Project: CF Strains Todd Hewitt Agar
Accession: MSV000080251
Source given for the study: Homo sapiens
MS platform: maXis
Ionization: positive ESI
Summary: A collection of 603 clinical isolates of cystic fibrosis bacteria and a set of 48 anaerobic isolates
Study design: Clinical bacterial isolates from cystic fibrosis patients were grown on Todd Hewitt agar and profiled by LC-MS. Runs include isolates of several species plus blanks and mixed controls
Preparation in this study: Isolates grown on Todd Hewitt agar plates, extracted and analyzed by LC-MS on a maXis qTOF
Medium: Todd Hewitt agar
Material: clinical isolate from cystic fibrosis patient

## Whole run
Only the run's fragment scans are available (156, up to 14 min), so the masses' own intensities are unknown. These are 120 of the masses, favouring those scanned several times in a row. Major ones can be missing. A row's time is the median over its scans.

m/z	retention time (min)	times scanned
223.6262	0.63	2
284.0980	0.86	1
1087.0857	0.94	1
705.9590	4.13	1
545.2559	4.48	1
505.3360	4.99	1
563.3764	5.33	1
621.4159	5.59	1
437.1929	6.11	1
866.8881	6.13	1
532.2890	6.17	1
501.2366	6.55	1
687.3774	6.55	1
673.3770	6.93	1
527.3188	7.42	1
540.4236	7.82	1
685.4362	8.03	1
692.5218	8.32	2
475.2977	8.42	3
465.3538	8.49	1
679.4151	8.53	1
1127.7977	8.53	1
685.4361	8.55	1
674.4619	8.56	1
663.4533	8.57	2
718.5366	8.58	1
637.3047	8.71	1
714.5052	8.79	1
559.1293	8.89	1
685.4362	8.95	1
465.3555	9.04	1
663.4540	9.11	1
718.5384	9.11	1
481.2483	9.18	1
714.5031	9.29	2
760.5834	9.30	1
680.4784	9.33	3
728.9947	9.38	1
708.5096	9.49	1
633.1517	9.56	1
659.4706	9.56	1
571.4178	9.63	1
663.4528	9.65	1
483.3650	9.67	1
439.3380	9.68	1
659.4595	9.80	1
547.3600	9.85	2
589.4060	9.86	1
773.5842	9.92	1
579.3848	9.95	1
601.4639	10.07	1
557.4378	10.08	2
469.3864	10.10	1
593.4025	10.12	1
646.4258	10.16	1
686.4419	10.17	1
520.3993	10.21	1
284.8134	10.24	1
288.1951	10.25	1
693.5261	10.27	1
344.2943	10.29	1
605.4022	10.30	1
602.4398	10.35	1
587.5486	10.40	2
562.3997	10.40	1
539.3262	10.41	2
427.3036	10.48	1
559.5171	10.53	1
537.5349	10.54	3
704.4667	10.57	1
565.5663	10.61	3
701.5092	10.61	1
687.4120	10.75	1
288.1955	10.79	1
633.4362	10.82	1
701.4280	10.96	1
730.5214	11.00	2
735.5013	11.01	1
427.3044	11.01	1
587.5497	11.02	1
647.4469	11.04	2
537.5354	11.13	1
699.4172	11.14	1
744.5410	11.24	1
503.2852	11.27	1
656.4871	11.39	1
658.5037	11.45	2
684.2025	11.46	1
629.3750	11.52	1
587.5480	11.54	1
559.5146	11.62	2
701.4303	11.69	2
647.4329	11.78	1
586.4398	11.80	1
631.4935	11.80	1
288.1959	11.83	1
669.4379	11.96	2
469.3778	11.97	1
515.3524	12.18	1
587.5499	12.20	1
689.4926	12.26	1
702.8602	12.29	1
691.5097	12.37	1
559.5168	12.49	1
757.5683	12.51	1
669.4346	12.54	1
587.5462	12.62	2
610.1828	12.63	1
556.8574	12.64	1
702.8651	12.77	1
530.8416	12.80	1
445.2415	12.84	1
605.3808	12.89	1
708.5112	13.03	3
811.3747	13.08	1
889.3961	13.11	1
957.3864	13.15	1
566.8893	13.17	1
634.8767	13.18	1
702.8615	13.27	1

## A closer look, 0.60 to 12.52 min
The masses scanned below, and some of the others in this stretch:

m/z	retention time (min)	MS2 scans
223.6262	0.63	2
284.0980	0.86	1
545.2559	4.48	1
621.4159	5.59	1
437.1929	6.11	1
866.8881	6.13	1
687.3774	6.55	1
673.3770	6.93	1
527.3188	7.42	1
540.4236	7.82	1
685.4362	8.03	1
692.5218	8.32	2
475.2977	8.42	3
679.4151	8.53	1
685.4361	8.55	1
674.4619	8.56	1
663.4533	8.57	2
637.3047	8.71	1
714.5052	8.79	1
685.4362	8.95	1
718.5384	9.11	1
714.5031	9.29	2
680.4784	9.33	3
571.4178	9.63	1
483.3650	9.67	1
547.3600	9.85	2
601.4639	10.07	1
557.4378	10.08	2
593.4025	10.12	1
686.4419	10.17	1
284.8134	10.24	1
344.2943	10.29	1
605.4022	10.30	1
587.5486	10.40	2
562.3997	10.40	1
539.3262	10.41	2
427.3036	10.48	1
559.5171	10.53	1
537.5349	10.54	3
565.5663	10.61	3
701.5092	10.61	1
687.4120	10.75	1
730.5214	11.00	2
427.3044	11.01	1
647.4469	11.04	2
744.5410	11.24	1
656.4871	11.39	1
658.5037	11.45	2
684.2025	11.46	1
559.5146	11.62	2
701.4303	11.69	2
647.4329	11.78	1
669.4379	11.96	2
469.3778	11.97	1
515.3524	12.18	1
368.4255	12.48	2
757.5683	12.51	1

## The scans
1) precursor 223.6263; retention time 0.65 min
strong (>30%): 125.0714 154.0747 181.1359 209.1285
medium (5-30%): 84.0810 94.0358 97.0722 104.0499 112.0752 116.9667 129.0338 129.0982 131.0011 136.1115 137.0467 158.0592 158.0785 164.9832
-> Unassigned.

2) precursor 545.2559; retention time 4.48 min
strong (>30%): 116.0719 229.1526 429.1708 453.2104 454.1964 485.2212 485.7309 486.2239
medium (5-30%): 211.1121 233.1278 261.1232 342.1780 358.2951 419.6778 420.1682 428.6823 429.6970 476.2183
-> Neutral losses: C8H13NO5 to 342.1780.

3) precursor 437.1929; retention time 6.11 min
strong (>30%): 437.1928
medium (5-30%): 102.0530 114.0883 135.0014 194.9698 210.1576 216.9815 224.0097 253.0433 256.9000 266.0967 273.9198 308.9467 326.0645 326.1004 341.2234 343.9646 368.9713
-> Ion formula C24H30NaO6+; adduct and structure open. This ion alone may not settle the call.

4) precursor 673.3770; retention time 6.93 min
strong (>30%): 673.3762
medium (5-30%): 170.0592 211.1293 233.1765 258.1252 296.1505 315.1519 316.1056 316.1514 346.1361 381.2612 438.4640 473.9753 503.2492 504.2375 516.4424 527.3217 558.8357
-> Best ion formula, uncertain: C32H58NaO13+.

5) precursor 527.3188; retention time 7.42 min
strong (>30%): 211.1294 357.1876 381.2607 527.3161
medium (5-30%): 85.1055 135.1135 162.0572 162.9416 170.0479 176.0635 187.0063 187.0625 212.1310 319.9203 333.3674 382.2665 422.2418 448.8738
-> Likely Rha-C10-C10, CCCCCCCC(CC(=O)O)OC(=O)CC(CCCCCCC)OC1OC(C)C(O)C(O)C1O or a close isomer (C26H48O9, [M+Na]+). Estimated probability 0.74.
Peaks:
- 527.3161 C26H48NaO9+ (precursor)
- 381.2607 C20H38NaO5+
- 211.1294 C10H20NaO3+
Ranked candidates for C26H48O9 [M+Na]+:
- Rha-C10-C10, CCCCCCCC(CC(=O)O)OC(=O)CC(CCCCCCC)OC1OC(C)C(O)C(O)C1O 0.46
- CC1OC(OCCCCCCCCCC(=O)OCCCCCCCCCC(=O)O)C(O)C(O)C1O 0.09
- CCCCCCCCC(OC(=O)CC(CCCCCCC)OC1OC(C)C(O)C(O)C1O)C(=O)O 0.05
- none of these 0.40

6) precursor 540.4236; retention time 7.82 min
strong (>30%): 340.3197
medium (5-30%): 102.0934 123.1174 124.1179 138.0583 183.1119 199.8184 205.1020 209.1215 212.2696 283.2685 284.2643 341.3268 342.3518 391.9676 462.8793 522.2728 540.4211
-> Best ion formula, uncertain: C31H58NO6+. Estimated probability 0.77.
Peaks:
- 540.4211 C31H58NO6+ (precursor)
- 340.3197 C21H42NO2+
- 205.1020 C16H13+
- 123.1174 C9H15+

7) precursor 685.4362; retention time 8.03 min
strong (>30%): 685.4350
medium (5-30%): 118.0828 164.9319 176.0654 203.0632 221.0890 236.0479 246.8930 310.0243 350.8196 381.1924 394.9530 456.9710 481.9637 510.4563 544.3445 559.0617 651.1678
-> Ion formula C42H63NaO4P+; adduct and structure open. This ion alone may not settle the call.

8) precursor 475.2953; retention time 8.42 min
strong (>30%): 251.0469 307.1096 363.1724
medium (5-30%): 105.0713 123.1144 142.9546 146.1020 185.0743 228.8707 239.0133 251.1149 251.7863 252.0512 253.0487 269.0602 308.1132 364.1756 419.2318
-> Tentatively bis(2,4-ditert-butylphenyl) hydrogen phosphate, CC(C)(C)c1ccc(OP(=O)(O)Oc2ccc(C(C)(C)C)cc2C(C)(C)C)c(C(C)(C)C)c1 (C28H43O4P, [M+H]+). Estimated probability 0.65. Likely class: Organic phosphoric acids and derivatives.
Peaks:
- 419.2318 C24H36O4P+ (loss of C4H8)
- 363.1724 C20H28O4P+
- 307.1096 C16H20O4P+
Ranked candidates for C28H43O4P [M+H]+:
- bis(2,4-ditert-butylphenyl) hydrogen phosphate, CC(C)(C)c1ccc(OP(=O)(O)Oc2ccc(C(C)(C)C)cc2C(C)(C)C)c(C(C)(C)C)c1 0.65
- none of these 0.35

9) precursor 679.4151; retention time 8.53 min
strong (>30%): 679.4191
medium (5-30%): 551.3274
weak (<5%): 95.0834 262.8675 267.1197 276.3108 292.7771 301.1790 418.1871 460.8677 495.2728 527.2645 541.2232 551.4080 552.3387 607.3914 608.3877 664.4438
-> Best ion formula, uncertain: C39H60NaO8+. This ion alone may not settle the call.

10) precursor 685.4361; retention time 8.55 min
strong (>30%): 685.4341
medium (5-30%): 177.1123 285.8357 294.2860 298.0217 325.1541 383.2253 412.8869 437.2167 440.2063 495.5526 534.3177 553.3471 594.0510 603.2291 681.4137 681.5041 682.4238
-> Ion formula C42H63NaO4P+; adduct and structure open. This ion alone may not settle the call.

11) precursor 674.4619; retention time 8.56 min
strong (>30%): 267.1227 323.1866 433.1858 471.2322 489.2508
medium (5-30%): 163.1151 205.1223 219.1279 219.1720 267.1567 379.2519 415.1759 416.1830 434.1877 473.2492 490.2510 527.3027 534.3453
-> Best ion formula, uncertain: C39H64NO8+. This ion alone may not settle the call. Estimated probability 0.70.
Peaks:
- 534.3453 C30H48NO7+
- 489.2508 C27H37O8+
- 473.2492 C27H37O7+
- 433.1858 C23H29O8+
- 267.1567 C15H23O4+
- 267.1227 C14H19O5+
- 219.1720 C15H23O+
- 205.1223 C13H17O2+

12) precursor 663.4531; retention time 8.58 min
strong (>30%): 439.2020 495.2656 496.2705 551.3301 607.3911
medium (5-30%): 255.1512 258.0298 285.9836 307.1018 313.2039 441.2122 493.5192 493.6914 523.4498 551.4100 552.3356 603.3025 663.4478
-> [M+H]+ of C42H63O4P; a weak lead is Tris(2,4-di-tert-butylphenyl)phosphate, CC(C)(C)c1ccc(OP(=O)(Oc2ccc(C(C)(C)C)cc2C(C)(C)C)Oc2ccc(C(C)(C)C)cc2C(C)(C)C)c(C(C)(C)C)c1 or something close to it. Estimated probability 0.58. Likely class: Organic phosphoric acids and derivatives.
Peaks:
- 663.4478 C42H64O4P+ (precursor)
- 607.3911 C38H56O4P+ (loss of C4H8)
- 551.3301 C34H48O4P+
- 495.2656 C30H40O4P+
- 439.2020 C26H32O4P+
Ranked candidates for C42H63O4P [M+H]+:
- Tris(2,4-di-tert-butylphenyl)phosphate, CC(C)(C)c1ccc(OP(=O)(Oc2ccc(C(C)(C)C)cc2C(C)(C)C)Oc2ccc(C(C)(C)C)cc2C(C)(C)C)c(C(C)(C)C)c1 0.45
- tris(2,6-ditert-butylphenyl) phosphate, CC(C)(C)c1cccc(C(C)(C)C)c1OP(=O)(Oc1c(C(C)(C)C)cccc1C(C)(C)C)Oc1c(C(C)(C)C)cccc1C(C)(C)C 0.06
- tris(2,5-ditert-butylphenyl) phosphate, CC(C)(C)c1ccc(C(C)(C)C)c(OP(=O)(Oc2cc(C(C)(C)C)ccc2C(C)(C)C)Oc2cc(C(C)(C)C)ccc2C(C)(C)C)c1 0.03
- none of these 0.46

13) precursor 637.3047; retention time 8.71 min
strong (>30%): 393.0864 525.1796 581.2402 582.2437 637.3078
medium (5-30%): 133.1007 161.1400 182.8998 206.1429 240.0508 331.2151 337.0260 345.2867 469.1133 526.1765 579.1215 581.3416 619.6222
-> Best ion formula, uncertain: C23H46N6NaO13+. A better scan would help confirm this. Estimated probability 0.79.
Peaks:
- 581.2402 C19H38N6NaO13+ (loss of C4H8)
- 469.1133 C11H22N6NaO13+
- 161.1400 C6H17N4O+
- 133.1007 C10H13+

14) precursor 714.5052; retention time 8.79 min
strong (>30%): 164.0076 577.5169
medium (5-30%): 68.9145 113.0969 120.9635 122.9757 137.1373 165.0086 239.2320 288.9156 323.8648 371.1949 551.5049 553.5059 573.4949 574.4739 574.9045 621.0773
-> A weak lead: PE 32:0, C37H74NO8P, [M+Na]+. A better scan would help confirm this. Estimated probability 0.67.
Peaks:
- 577.5169 C35H70NaO4+
- 551.5049 C35H67O4+
- 164.0076 C2H8NNaO4P+
- 113.0969 C7H13O+

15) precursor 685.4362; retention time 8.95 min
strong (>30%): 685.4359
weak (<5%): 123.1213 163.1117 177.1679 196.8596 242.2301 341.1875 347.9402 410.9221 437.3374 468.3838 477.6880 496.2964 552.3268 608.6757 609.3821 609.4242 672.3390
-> Ion formula C42H63NaO4P+; adduct and structure open. This ion alone may not settle the call.

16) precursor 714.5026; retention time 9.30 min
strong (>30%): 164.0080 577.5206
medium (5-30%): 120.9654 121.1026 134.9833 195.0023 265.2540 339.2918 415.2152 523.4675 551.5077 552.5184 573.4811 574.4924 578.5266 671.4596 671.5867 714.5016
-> Ion C37H74NNaO8P+, likely [M+Na]+ of C37H74NO8P; structure open. A better scan would help confirm this. Estimated probability 0.72.
Peaks:
- 714.5016 C37H74NNaO8P+ (precursor)
- 671.4596 C35H69NaO8P+ (loss of C2H5N)
- 574.4924 C33H69NO4P+
- 573.4811 C35H66NaO4+
- 265.2540 C18H33O+
- 195.0023 C3H9NaO6P+
- 164.0080 C2H8NNaO4P+
- 134.9833 C3H4O4P+

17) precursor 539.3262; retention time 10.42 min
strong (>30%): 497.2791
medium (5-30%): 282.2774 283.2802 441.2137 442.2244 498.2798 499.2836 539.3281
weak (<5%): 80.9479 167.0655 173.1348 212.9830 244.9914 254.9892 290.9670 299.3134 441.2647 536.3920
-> Ion C31H49NaO4P+, likely [M+Na]+ of C31H49O4P; structure open. Estimated probability 0.87. Likely class: Organic phosphoric acids and derivatives. This ion alone may not settle the call.
Peaks:
- 539.3281 C31H49NaO4P+ (precursor)
- 497.2791 C28H43NaO4P+ (loss of C3H6)
- 441.2137 C24H35NaO4P+ (loss of C7H14)

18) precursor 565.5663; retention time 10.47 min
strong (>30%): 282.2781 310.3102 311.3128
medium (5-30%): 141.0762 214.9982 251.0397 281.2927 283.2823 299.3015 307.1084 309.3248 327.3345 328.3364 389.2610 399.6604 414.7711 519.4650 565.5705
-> Best ion formula, uncertain: C36H73N2O2+. Some main peaks are unassigned, so the spectrum may be mixed.

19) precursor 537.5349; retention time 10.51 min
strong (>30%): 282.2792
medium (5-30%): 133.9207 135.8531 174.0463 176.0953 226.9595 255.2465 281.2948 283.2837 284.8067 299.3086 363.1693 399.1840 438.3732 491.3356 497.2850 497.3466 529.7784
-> Best ion formula, uncertain: C34H69N2O2+.

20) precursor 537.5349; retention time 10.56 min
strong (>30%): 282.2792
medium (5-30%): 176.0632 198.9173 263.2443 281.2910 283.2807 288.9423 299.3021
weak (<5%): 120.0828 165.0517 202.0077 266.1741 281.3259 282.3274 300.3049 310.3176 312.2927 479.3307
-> Ion C34H69N2O2+, likely [M+H]+ of C34H68N2O2; structure open. Estimated probability 0.74. Likely class: Fatty Acyls.
Peaks:
- 282.2792 C18H36NO+
Ranked candidates for C34H68N2O2 [M+H]+:
- N-[2-(hexadecanoylamino)ethyl]hexadecanamide, CCCCCCCCCCCCCCCC(=O)NCCNC(=O)CCCCCCCCCCCCCCC 0.39
- 2-hexyl-N-[2-(2-hexyldecanoylamino)ethyl]decanamide, CCCCCCCCC(CCCCCC)C(=O)NCCNC(=O)C(CCCCCC)CCCCCCCC 0.04
- none of these 0.57

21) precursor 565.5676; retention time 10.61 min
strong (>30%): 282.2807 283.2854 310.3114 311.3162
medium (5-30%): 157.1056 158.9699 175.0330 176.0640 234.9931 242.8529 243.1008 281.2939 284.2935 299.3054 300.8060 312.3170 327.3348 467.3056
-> Ion formula C36H73N2O2+; adduct and structure open. A better scan would help confirm this.

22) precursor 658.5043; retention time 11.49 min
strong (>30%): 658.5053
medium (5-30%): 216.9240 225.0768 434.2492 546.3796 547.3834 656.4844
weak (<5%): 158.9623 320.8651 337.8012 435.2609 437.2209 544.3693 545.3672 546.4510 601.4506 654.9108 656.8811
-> Formula candidates: C40H68NO6+, score 0.22.

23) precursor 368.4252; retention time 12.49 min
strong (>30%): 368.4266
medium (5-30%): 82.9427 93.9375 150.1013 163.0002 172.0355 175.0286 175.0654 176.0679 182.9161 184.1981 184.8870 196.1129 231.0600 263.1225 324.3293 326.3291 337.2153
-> Best ion formula, uncertain: C25H54N+. Some main peaks are unassigned, so the spectrum may be mixed.

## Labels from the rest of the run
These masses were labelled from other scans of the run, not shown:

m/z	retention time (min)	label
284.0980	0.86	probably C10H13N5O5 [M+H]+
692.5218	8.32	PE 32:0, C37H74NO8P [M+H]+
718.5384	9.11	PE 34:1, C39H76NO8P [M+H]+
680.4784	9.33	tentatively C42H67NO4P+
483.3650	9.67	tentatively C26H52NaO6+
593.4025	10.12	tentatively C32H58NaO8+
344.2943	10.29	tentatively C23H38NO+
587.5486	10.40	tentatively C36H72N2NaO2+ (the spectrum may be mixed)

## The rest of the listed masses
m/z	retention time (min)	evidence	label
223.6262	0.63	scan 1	not assigned
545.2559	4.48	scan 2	not assigned
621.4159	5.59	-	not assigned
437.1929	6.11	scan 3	probably C24H30NaO6+
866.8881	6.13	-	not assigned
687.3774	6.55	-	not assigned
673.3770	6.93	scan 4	tentatively C32H58NaO13+
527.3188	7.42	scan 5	likely Rha-C10-C10 or an isomer, C26H48O9 [M+Na]+
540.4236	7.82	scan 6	tentatively C31H58NO6+
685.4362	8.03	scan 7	probably C42H63NaO4P+
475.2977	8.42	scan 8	tentatively bis(2,4-ditert-butylphenyl) hydrogen phosphate, C28H43O4P [M+H]+, usually a lab contaminant
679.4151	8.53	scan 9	tentatively C39H60NaO8+
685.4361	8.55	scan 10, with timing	probably [M+Na]+ of the molecule that gives 663.4533 (tentatively Tris(2,4-di-tert-butylphenyl)phosphate or an isomer), usually a lab contaminant
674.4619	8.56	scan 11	tentatively C39H64NO8+
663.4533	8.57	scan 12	tentatively Tris(2,4-di-tert-butylphenyl)phosphate or an isomer, C42H63O4P [M+H]+, usually a lab contaminant
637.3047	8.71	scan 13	tentatively C23H46N6NaO13+
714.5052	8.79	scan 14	tentatively PE 32:0, C37H74NO8P [M+Na]+
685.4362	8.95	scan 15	probably C42H63NaO4P+
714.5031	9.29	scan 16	probably C37H74NO8P [M+Na]+
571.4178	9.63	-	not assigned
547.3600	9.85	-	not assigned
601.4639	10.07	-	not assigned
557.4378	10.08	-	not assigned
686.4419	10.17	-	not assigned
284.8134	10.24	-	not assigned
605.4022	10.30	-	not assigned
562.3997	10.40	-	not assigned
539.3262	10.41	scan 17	probably C31H49O4P [M+Na]+
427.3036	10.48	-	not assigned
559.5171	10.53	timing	probably [M+Na]+ of the molecule that gives 537.5349 (C34H68N2O2)
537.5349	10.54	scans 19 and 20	probably C34H68N2O2 [M+H]+
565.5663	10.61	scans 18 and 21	tentatively C36H73N2O2+ (the spectrum may be mixed)
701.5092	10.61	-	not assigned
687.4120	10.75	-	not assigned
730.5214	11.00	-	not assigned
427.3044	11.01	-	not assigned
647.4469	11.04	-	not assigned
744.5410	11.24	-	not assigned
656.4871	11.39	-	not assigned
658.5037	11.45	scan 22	not assigned
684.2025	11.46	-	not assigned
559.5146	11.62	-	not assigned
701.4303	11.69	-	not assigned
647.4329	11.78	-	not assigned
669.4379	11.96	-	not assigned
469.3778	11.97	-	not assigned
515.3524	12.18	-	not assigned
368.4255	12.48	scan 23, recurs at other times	tentatively C25H54N+ (the spectrum may be mixed) (perhaps background, or a peak's tail)
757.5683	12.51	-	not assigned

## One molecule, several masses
- At 8.57 min, 2 masses probably come from one molecule, tentatively Tris(2,4-di-tert-butylphenyl)phosphate or an isomer (C42H63O4P), usually a lab contaminant: 663.4533 [M+H]+ and 685.4361 [M+Na]+.
- At 10.54 min, 2 masses probably come from one molecule, C34H68N2O2: 537.5349 [M+H]+ and 559.5171 [M+Na]+.